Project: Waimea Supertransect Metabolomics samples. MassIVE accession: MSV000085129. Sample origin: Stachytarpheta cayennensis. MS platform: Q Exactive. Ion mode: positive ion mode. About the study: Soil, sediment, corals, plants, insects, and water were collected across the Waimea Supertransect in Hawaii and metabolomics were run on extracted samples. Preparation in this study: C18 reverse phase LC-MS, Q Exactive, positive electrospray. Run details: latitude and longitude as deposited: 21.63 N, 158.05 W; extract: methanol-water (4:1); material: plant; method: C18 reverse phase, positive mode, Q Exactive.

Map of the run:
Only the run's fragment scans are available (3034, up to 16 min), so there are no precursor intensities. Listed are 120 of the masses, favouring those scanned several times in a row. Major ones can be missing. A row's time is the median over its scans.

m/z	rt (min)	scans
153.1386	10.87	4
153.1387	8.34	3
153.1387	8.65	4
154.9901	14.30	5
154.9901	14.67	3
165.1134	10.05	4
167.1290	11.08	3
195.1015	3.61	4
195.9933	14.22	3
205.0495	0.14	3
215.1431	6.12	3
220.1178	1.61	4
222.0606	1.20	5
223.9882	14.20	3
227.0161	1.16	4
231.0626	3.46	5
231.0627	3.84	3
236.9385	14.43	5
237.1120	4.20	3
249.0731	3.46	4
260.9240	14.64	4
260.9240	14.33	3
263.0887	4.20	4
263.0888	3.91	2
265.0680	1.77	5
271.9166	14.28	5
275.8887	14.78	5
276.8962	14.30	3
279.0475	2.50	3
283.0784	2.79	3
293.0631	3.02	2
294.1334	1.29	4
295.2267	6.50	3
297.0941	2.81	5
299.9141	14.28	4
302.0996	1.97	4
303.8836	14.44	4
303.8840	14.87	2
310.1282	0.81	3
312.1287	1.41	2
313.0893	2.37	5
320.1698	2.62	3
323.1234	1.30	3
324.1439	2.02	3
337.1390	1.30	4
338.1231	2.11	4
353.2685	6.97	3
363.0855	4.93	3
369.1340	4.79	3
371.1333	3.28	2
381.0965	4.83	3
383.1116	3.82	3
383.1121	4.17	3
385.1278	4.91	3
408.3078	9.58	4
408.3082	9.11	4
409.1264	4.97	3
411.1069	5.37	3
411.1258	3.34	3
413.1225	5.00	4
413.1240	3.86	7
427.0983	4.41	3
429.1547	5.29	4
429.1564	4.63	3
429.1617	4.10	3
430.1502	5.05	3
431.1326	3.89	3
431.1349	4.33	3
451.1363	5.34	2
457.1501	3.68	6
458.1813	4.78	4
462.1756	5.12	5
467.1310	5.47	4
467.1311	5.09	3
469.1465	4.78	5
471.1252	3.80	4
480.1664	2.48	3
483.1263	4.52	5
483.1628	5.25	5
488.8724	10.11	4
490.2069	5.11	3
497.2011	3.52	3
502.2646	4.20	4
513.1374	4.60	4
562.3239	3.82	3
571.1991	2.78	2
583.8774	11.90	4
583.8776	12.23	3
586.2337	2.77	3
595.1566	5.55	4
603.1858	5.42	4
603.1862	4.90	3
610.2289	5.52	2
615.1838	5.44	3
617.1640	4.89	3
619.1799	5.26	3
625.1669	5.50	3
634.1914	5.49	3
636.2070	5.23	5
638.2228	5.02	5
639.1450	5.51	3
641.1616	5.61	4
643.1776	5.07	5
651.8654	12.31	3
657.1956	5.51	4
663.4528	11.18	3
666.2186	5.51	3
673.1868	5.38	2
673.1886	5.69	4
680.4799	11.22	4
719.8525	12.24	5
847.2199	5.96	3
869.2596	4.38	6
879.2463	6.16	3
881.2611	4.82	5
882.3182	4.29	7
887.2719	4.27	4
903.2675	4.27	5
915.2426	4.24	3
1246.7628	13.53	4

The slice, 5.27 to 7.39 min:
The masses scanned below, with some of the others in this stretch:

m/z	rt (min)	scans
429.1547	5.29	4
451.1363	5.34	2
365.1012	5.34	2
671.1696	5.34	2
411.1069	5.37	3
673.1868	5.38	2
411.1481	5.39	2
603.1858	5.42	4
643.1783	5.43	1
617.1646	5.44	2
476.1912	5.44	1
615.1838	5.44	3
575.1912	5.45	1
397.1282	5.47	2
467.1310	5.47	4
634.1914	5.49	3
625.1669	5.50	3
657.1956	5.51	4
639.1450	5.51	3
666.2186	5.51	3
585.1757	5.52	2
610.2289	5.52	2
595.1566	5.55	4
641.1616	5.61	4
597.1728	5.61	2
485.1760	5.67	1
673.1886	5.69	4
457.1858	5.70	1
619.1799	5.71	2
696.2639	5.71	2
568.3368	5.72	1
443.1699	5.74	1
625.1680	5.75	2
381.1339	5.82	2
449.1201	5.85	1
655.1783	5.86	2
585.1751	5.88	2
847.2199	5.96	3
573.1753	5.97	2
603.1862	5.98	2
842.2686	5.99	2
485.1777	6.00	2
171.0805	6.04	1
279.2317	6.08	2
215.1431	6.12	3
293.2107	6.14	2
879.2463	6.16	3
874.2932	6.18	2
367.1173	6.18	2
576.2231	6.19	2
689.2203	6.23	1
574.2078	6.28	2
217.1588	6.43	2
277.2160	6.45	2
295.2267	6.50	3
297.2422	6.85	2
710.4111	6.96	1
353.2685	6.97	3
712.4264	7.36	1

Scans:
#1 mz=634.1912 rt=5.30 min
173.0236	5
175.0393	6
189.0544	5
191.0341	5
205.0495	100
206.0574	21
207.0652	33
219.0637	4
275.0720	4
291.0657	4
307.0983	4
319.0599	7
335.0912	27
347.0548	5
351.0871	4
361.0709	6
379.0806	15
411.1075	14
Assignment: Best ion formula, uncertain: C33H32NO12+. (p = 0.61).
Assigned peaks:
  411.1075 = C22H19O8+
  361.0709 = C21H13O6+
  347.0548 = C20H11O6+
  335.0912 = C20H15O5+
  319.0599 = C19H11O5+
  291.0657 = C18H11O4+
  207.0652 = C11H11O4+
  206.0574 = C11H10O4+•
  205.0495 = C11H9O4+
  191.0341 = C10H7O4+
  189.0544 = C11H9O3+
  175.0393 = C10H7O3+

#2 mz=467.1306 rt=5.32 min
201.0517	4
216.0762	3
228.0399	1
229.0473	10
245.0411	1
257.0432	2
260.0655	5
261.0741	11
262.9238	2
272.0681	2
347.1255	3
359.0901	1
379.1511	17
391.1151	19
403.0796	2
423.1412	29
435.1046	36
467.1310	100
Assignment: C23H24NaO9+; most likely C23H24O9 as [M+Na]+. No structure assigned. (p = 0.97).
Assigned peaks:
  467.1310 = C23H24NaO9+ (precursor)
  435.1046 = C22H20NaO8+ (CH4O lost)
  423.1412 = C22H24NaO7+ (CO2 lost)
  391.1151 = C21H20NaO6+ (C2H4O3 lost)
  379.1511 = C21H24NaO5+ (C2O4 lost)
  347.1255 = C20H20NaO4+
  261.0741 = C12H14NaO5+
  260.0655 = C12H13NaO5+•
  257.0432 = C12H10NaO5+
  229.0473 = C11H10NaO4+
  201.0517 = C10H10NaO3+

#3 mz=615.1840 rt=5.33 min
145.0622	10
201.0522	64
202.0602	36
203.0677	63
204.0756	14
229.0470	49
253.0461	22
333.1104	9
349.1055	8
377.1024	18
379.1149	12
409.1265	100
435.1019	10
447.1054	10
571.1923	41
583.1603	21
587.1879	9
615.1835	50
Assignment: Best ion formula, uncertain: C32H32NaO11+. (p = 0.72).
Assigned peaks:
  615.1835 = C32H32NaO11+ (precursor)
  583.1603 = C31H28NaO10+ (CH4O lost)
  447.1054 = C23H20NaO8+
  409.1265 = C21H22NaO7+
  379.1149 = C20H20NaO6+
  377.1024 = C22H17O6+
  349.1055 = C19H18NaO5+
  333.1104 = C19H18NaO4+
  229.0470 = C11H10NaO4+
  204.0756 = C10H13NaO3+•
  203.0677 = C10H12NaO3+
  202.0602 = C10H11NaO3+•
  201.0522 = C10H10NaO3+
  145.0622 = C8H10NaO+

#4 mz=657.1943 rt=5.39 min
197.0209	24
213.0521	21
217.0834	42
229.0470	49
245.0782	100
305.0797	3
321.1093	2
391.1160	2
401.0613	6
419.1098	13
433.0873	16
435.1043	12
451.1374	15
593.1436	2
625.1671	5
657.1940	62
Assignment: Best ion formula, uncertain: C34H34NaO12+. This ion alone may not settle the call. (p = 0.63).
Assigned peaks:
  657.1940 = C34H34NaO12+ (precursor)
  451.1374 = C23H24NaO8+
  419.1098 = C22H20NaO7+
  245.0782 = C12H14NaO4+
  229.0470 = C11H10NaO4+
  217.0834 = C11H14NaO3+
  213.0521 = C11H10NaO3+
  197.0209 = C10H6NaO3+

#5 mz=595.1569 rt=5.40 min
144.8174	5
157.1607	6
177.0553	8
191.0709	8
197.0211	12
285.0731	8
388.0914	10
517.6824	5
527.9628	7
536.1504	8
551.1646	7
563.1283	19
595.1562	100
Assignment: Best ion formula, uncertain: C32H28NaO10+. A better scan would help confirm this.

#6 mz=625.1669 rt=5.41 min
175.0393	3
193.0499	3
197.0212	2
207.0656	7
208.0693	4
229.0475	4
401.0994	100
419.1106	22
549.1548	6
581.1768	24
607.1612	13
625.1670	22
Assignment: Best ion formula, uncertain: C33H30NaO11+. This ion alone may not settle the call. (p = 0.73).
Assigned peaks:
  625.1670 = C33H30NaO11+ (precursor)
  419.1106 = C22H20NaO7+
  401.0994 = C22H18NaO6+
  207.0656 = C11H11O4+

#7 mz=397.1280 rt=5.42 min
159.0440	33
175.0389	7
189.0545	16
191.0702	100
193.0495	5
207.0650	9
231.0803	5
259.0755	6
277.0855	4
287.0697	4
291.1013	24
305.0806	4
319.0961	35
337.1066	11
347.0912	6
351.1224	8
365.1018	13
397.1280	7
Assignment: The ion is C22H21O7+. (p = 0.97).
Assigned peaks:
  397.1280 = C22H21O7+ (precursor)
  365.1018 = C21H17O6+ (CH4O lost)
  351.1224 = C21H19O5+ (CH2O2 lost)
  347.0912 = C21H15O5+
  337.1066 = C20H17O5+ (C2H4O2 lost)
  319.0961 = C20H15O4+ (C2H6O3 lost)
  291.1013 = C19H15O3+
  259.0755 = C18H11O2+
  231.0803 = C17H11O+
  207.0650 = C11H11O4+
  193.0495 = C10H9O4+
  191.0702 = C11H11O3+
  189.0545 = C11H9O3+
  175.0389 = C10H7O3+
  159.0440 = C10H7O2+
Structure candidates for C22H20O7 [M+H]+, most likely first:
  Preussomerin YT2, COC1CCC23Oc4cccc5c4C(Oc4ccc(O)c1c42)(O3)C(OC)CC5=O (0.13)
  COC(=O)C1=COC2OC3C(=Cc4ccc(C)c(OC)c4)C(=O)OC34C=CC1C24 (0.03)
  not listed (0.84)

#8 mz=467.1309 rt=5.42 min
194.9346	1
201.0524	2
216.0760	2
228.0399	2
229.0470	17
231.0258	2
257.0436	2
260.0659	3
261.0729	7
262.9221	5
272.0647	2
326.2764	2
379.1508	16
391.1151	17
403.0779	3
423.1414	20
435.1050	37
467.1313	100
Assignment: C23H24NaO9+; most likely C23H24O9 as [M+Na]+. No structure assigned. (p = 0.96).
Assigned peaks:
  467.1313 = C23H24NaO9+ (precursor)
  435.1050 = C22H20NaO8+ (CH4O lost)
  423.1414 = C22H24NaO7+ (CO2 lost)
  391.1151 = C21H20NaO6+ (C2H4O3 lost)
  229.0470 = C11H10NaO4+
  201.0524 = C10H10NaO3+

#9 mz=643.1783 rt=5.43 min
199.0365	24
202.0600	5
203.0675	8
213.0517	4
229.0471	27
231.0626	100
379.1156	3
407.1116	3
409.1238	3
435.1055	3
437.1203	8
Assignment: C33H32NaO12+; most likely C33H32O12 as [M+Na]+. No structure assigned. (p = 0.80).
Assigned peaks:
  437.1203 = C22H22NaO8+
  231.0626 = C11H12NaO4+
  229.0471 = C11H10NaO4+
  213.0517 = C11H10NaO3+
  203.0675 = C10H12NaO3+
  199.0365 = C10H8NaO3+

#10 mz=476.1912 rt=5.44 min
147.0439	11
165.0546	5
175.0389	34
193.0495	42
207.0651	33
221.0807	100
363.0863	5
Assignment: Best ion formula, uncertain: C24H30NO9+. (p = 0.53).
Assigned peaks:
  363.0863 = C21H15O6+
  221.0807 = C12H13O4+
  207.0651 = C11H11O4+
  193.0495 = C10H9O4+
  175.0389 = C10H7O3+
  165.0546 = C9H9O3+
  147.0439 = C9H7O2+

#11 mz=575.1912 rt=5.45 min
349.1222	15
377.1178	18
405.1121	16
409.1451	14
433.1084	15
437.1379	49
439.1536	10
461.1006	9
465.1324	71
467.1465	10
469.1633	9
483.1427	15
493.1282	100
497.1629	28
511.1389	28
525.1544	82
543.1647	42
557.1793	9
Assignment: C32H31O10+; most likely C32H30O10 as [M+H]+. No structure assigned. (p = 0.92).
Assigned peaks:
  543.1647 = C31H27O9+ (CH4O lost)
  525.1544 = C31H25O8+
  511.1389 = C30H23O8+
  493.1282 = C30H21O7+
  439.1536 = C28H23O5+
  437.1379 = C28H21O5+
  409.1451 = C27H21O4+
  377.1178 = C26H17O3+
  349.1222 = C25H17O2+

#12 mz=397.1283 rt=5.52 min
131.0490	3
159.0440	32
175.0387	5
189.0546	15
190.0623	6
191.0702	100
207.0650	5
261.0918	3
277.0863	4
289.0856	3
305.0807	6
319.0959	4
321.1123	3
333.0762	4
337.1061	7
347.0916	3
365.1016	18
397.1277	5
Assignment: The ion is C22H21O7+. (p = 0.99).
Assigned peaks:
  397.1277 = C22H21O7+ (precursor)
  365.1016 = C21H17O6+ (CH4O lost)
  305.0807 = C19H13O4+ (C3H8O3 lost)
  277.0863 = C18H13O3+
  207.0650 = C11H11O4+
  191.0702 = C11H11O3+
  189.0546 = C11H9O3+
  175.0387 = C10H7O3+
  159.0440 = C10H7O2+

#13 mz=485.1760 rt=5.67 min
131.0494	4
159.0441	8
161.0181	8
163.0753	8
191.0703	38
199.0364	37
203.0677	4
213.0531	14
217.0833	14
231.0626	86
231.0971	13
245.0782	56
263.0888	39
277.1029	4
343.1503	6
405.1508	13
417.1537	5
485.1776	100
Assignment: C24H30NaO9+; most likely C24H30O9 as [M+Na]+. No structure assigned. (p = 0.94).
Assigned peaks:
  485.1776 = C24H30NaO9+ (precursor)
  417.1537 = C20H26NaO8+ (C4H4O lost)
  263.0888 = C12H16NaO5+
  245.0782 = C12H14NaO4+
  231.0626 = C11H12NaO4+
  217.0833 = C11H14NaO3+
  213.0531 = C11H10NaO3+
  203.0677 = C10H12NaO3+
  199.0364 = C10H8NaO3+
  191.0703 = C11H11O3+
  163.0753 = C10H11O2+
  159.0441 = C10H7O2+
  131.0494 = C9H7O+

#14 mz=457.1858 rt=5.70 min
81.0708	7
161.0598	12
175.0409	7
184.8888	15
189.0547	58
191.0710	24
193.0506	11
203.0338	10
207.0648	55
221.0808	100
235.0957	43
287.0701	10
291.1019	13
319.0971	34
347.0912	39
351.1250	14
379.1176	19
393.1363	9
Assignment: Best ion formula, uncertain: C25H29O8+. (p = 0.53).
Assigned peaks:
  379.1176 = C22H19O6+
  291.1019 = C19H15O3+
  221.0808 = C12H13O4+
  207.0648 = C11H11O4+
  203.0338 = C11H7O4+
  193.0506 = C10H9O4+
  191.0710 = C11H11O3+
  189.0547 = C11H9O3+
  161.0598 = C10H9O2+
  81.0708 = C6H9+

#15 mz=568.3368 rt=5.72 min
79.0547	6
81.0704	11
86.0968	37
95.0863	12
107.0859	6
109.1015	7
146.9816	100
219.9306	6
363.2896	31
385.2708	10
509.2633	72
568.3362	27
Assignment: Lipid LPC 20:3 (C28H52NO7P, [M+Na]+); chains and positions are not fixed. (p = 0.93).
Assigned peaks:
  568.3362 = C28H52NNaO7P+ (precursor)
  509.2633 = C25H43NaO7P+ (C3H9N lost)
  363.2896 = C23H39O3+
  146.9816 = C2H5NaO4P+
  109.1015 = C8H13+
  107.0859 = C8H11+
  95.0863 = C7H11+
  86.0968 = C5H12N+
  81.0704 = C6H9+
  79.0547 = C6H7+

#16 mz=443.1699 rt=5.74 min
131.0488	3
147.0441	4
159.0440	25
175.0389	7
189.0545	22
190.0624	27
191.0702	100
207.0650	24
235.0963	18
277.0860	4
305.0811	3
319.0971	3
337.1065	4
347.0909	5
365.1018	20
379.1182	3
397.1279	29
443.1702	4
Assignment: C24H27O8+; most likely C24H26O8 as [M+H]+. No structure assigned. (p = 0.79).
Assigned peaks:
  443.1702 = C24H27O8+ (precursor)
  397.1279 = C22H21O7+ (C2H6O lost)
  365.1018 = C21H17O6+
  347.0909 = C21H15O5+
  235.0963 = C13H15O4+
  207.0650 = C11H11O4+
  191.0702 = C11H11O3+
  190.0624 = C11H10O3+•
  189.0545 = C11H9O3+
  175.0389 = C10H7O3+
  159.0440 = C10H7O2+

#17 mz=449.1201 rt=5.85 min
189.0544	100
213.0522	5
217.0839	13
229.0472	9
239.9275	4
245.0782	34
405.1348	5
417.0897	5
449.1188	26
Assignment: Best ion formula, uncertain: C23H22NaO8+. This ion alone may not settle the call. (p = 0.89).
Assigned peaks:
  449.1188 = C23H22NaO8+ (precursor)
  245.0782 = C12H14NaO4+
  229.0472 = C11H10NaO4+
  217.0839 = C11H14NaO3+
  213.0522 = C11H10NaO3+
  189.0544 = C11H9O3+

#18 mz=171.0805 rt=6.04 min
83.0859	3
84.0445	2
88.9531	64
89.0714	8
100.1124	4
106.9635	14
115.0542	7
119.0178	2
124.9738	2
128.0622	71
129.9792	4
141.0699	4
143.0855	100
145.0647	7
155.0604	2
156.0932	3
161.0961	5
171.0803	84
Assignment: The ion is C12H11O+. (p = 1.00).
Assigned peaks:
  171.0803 = C12H11O+ (precursor)
  145.0647 = C10H9O+ (C2H2 lost)
  143.0855 = C11H11+ (CO lost)
  141.0699 = C11H9+ (CH2O lost)
  128.0622 = C10H8+•
  115.0542 = C9H7+ (C3H4O lost)

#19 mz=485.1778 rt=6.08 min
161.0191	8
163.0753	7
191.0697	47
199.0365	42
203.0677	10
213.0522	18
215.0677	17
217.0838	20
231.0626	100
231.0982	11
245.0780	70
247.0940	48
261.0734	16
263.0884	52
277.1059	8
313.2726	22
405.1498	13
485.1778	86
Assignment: C24H30NaO9+; most likely C24H30O9 as [M+Na]+. No structure assigned. (p = 0.96).
Assigned peaks:
  485.1778 = C24H30NaO9+ (precursor)
  277.1059 = C13H18NaO5+
  261.0734 = C12H14NaO5+
  247.0940 = C12H16NaO4+
  245.0780 = C12H14NaO4+
  231.0626 = C11H12NaO4+
  217.0838 = C11H14NaO3+
  215.0677 = C11H12NaO3+
  213.0522 = C11H10NaO3+
  203.0677 = C10H12NaO3+
  199.0365 = C10H8NaO3+
  191.0697 = C11H11O3+
  163.0753 = C10H11O2+

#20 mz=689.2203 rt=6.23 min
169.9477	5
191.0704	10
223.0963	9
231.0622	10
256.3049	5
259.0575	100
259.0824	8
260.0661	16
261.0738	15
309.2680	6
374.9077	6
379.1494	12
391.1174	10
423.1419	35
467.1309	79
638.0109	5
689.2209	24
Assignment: No formula scored well. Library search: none.

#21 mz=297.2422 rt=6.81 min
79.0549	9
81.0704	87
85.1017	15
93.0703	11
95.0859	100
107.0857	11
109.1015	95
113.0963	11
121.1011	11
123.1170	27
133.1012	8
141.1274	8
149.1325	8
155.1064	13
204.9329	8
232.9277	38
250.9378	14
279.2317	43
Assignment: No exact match. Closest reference: FA 18:2 ([M+H-H2O]+ 263.2369), shifted by +34.0055 (+H2O2). That gives C18H33O3+. The scaffold is a hypothesis.
Assigned peaks:
  279.2317 = C18H31O2+ (H2O lost)
  155.1064 = C9H15O2+
  149.1325 = C11H17+
  141.1274 = C9H17O+
  133.1012 = C10H13+
  123.1170 = C9H15+
  121.1011 = C9H13+
  113.0963 = C7H13O+
  109.1015 = C8H13+
  107.0857 = C8H11+
  95.0859 = C7H11+
  93.0703 = C7H9+
  85.1017 = C6H13+
  81.0704 = C6H9+
  79.0549 = C6H7+

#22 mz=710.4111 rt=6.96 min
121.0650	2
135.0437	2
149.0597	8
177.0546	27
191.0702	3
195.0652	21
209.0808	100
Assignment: Tentative formulas, best first: C37H60NO12+, score 0.72. If C37H60NO12+: fragments: 209.0808 C11H13O4+, 195.0652 C10H11O4+, 177.0546 C10H9O3+, 149.0597 C9H9O2+. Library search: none.

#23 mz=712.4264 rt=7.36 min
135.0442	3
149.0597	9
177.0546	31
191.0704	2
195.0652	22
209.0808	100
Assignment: Tentative formulas, best first: C37H62NO12+, score 0.77. Top candidate: [M+NH4]+ of C37H58O12. If C37H62NO12+: fragments: 209.0808 C11H13O4+, 195.0652 C10H11O4+, 177.0546 C10H9O3+, 149.0597 C9H9O2+. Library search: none.

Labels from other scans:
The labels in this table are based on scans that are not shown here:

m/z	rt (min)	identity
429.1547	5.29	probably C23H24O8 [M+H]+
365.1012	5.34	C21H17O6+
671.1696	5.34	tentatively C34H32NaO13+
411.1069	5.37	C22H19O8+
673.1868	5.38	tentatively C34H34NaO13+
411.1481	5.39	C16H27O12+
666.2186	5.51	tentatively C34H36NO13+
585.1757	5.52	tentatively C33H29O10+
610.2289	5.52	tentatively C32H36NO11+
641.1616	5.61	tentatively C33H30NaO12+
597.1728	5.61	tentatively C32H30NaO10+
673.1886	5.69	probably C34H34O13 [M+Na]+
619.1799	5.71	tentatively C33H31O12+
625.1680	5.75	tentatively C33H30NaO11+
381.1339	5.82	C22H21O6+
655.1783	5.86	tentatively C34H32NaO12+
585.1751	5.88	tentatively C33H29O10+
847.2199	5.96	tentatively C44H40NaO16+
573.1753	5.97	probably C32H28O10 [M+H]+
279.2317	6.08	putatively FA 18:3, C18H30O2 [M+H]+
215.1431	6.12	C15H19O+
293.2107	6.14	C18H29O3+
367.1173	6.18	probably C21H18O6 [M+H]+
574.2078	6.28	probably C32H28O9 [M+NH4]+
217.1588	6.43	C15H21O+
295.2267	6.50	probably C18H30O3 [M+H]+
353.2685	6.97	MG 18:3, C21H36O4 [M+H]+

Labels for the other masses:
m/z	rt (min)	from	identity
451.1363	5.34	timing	probably [M+Na]+ of the molecule that gives 429.1547 (C23H24O8)
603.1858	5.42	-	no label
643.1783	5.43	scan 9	probably C33H32O12 [M+Na]+
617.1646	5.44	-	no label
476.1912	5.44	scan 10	tentatively C24H30NO9+
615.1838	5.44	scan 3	tentatively C32H32NaO11+
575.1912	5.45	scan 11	probably C32H30O10 [M+H]+
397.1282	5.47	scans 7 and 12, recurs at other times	C22H21O7+ (perhaps background, or a peak's tail)
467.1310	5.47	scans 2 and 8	probably C23H24O9 [M+Na]+
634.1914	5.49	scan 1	tentatively C33H32NO12+
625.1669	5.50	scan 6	tentatively C33H30NaO11+
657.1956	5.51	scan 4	tentatively C34H34NaO12+
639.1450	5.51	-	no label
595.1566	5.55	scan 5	tentatively C32H28NaO10+
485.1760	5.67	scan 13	probably C24H30O9 [M+Na]+
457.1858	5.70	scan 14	tentatively C25H29O8+
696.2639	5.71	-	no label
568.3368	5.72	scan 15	LPC 20:3, C28H52NO7P [M+Na]+
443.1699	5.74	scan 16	probably C24H26O8 [M+H]+
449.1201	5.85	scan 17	tentatively C23H22NaO8+
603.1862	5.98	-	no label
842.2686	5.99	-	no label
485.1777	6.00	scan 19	probably C24H30O9 [M+Na]+
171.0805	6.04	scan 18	C12H11O+
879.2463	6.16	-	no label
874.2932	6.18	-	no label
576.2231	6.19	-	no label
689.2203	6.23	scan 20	no label
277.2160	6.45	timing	probably [M+H-H2O]+ of the molecule that gives 295.2267 (C18H30O3)
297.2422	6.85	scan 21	C18H33O3+
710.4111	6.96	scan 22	no label
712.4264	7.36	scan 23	no label

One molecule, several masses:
- At 5.29 min, 2 masses probably come from one molecule, C23H24O8: 429.1547 [M+H]+ and 451.1363 [M+Na]+.
- At 6.50 min, 2 masses probably come from one molecule, C18H30O3: 295.2267 [M+H]+ and 277.2160 [M+H-H2O]+.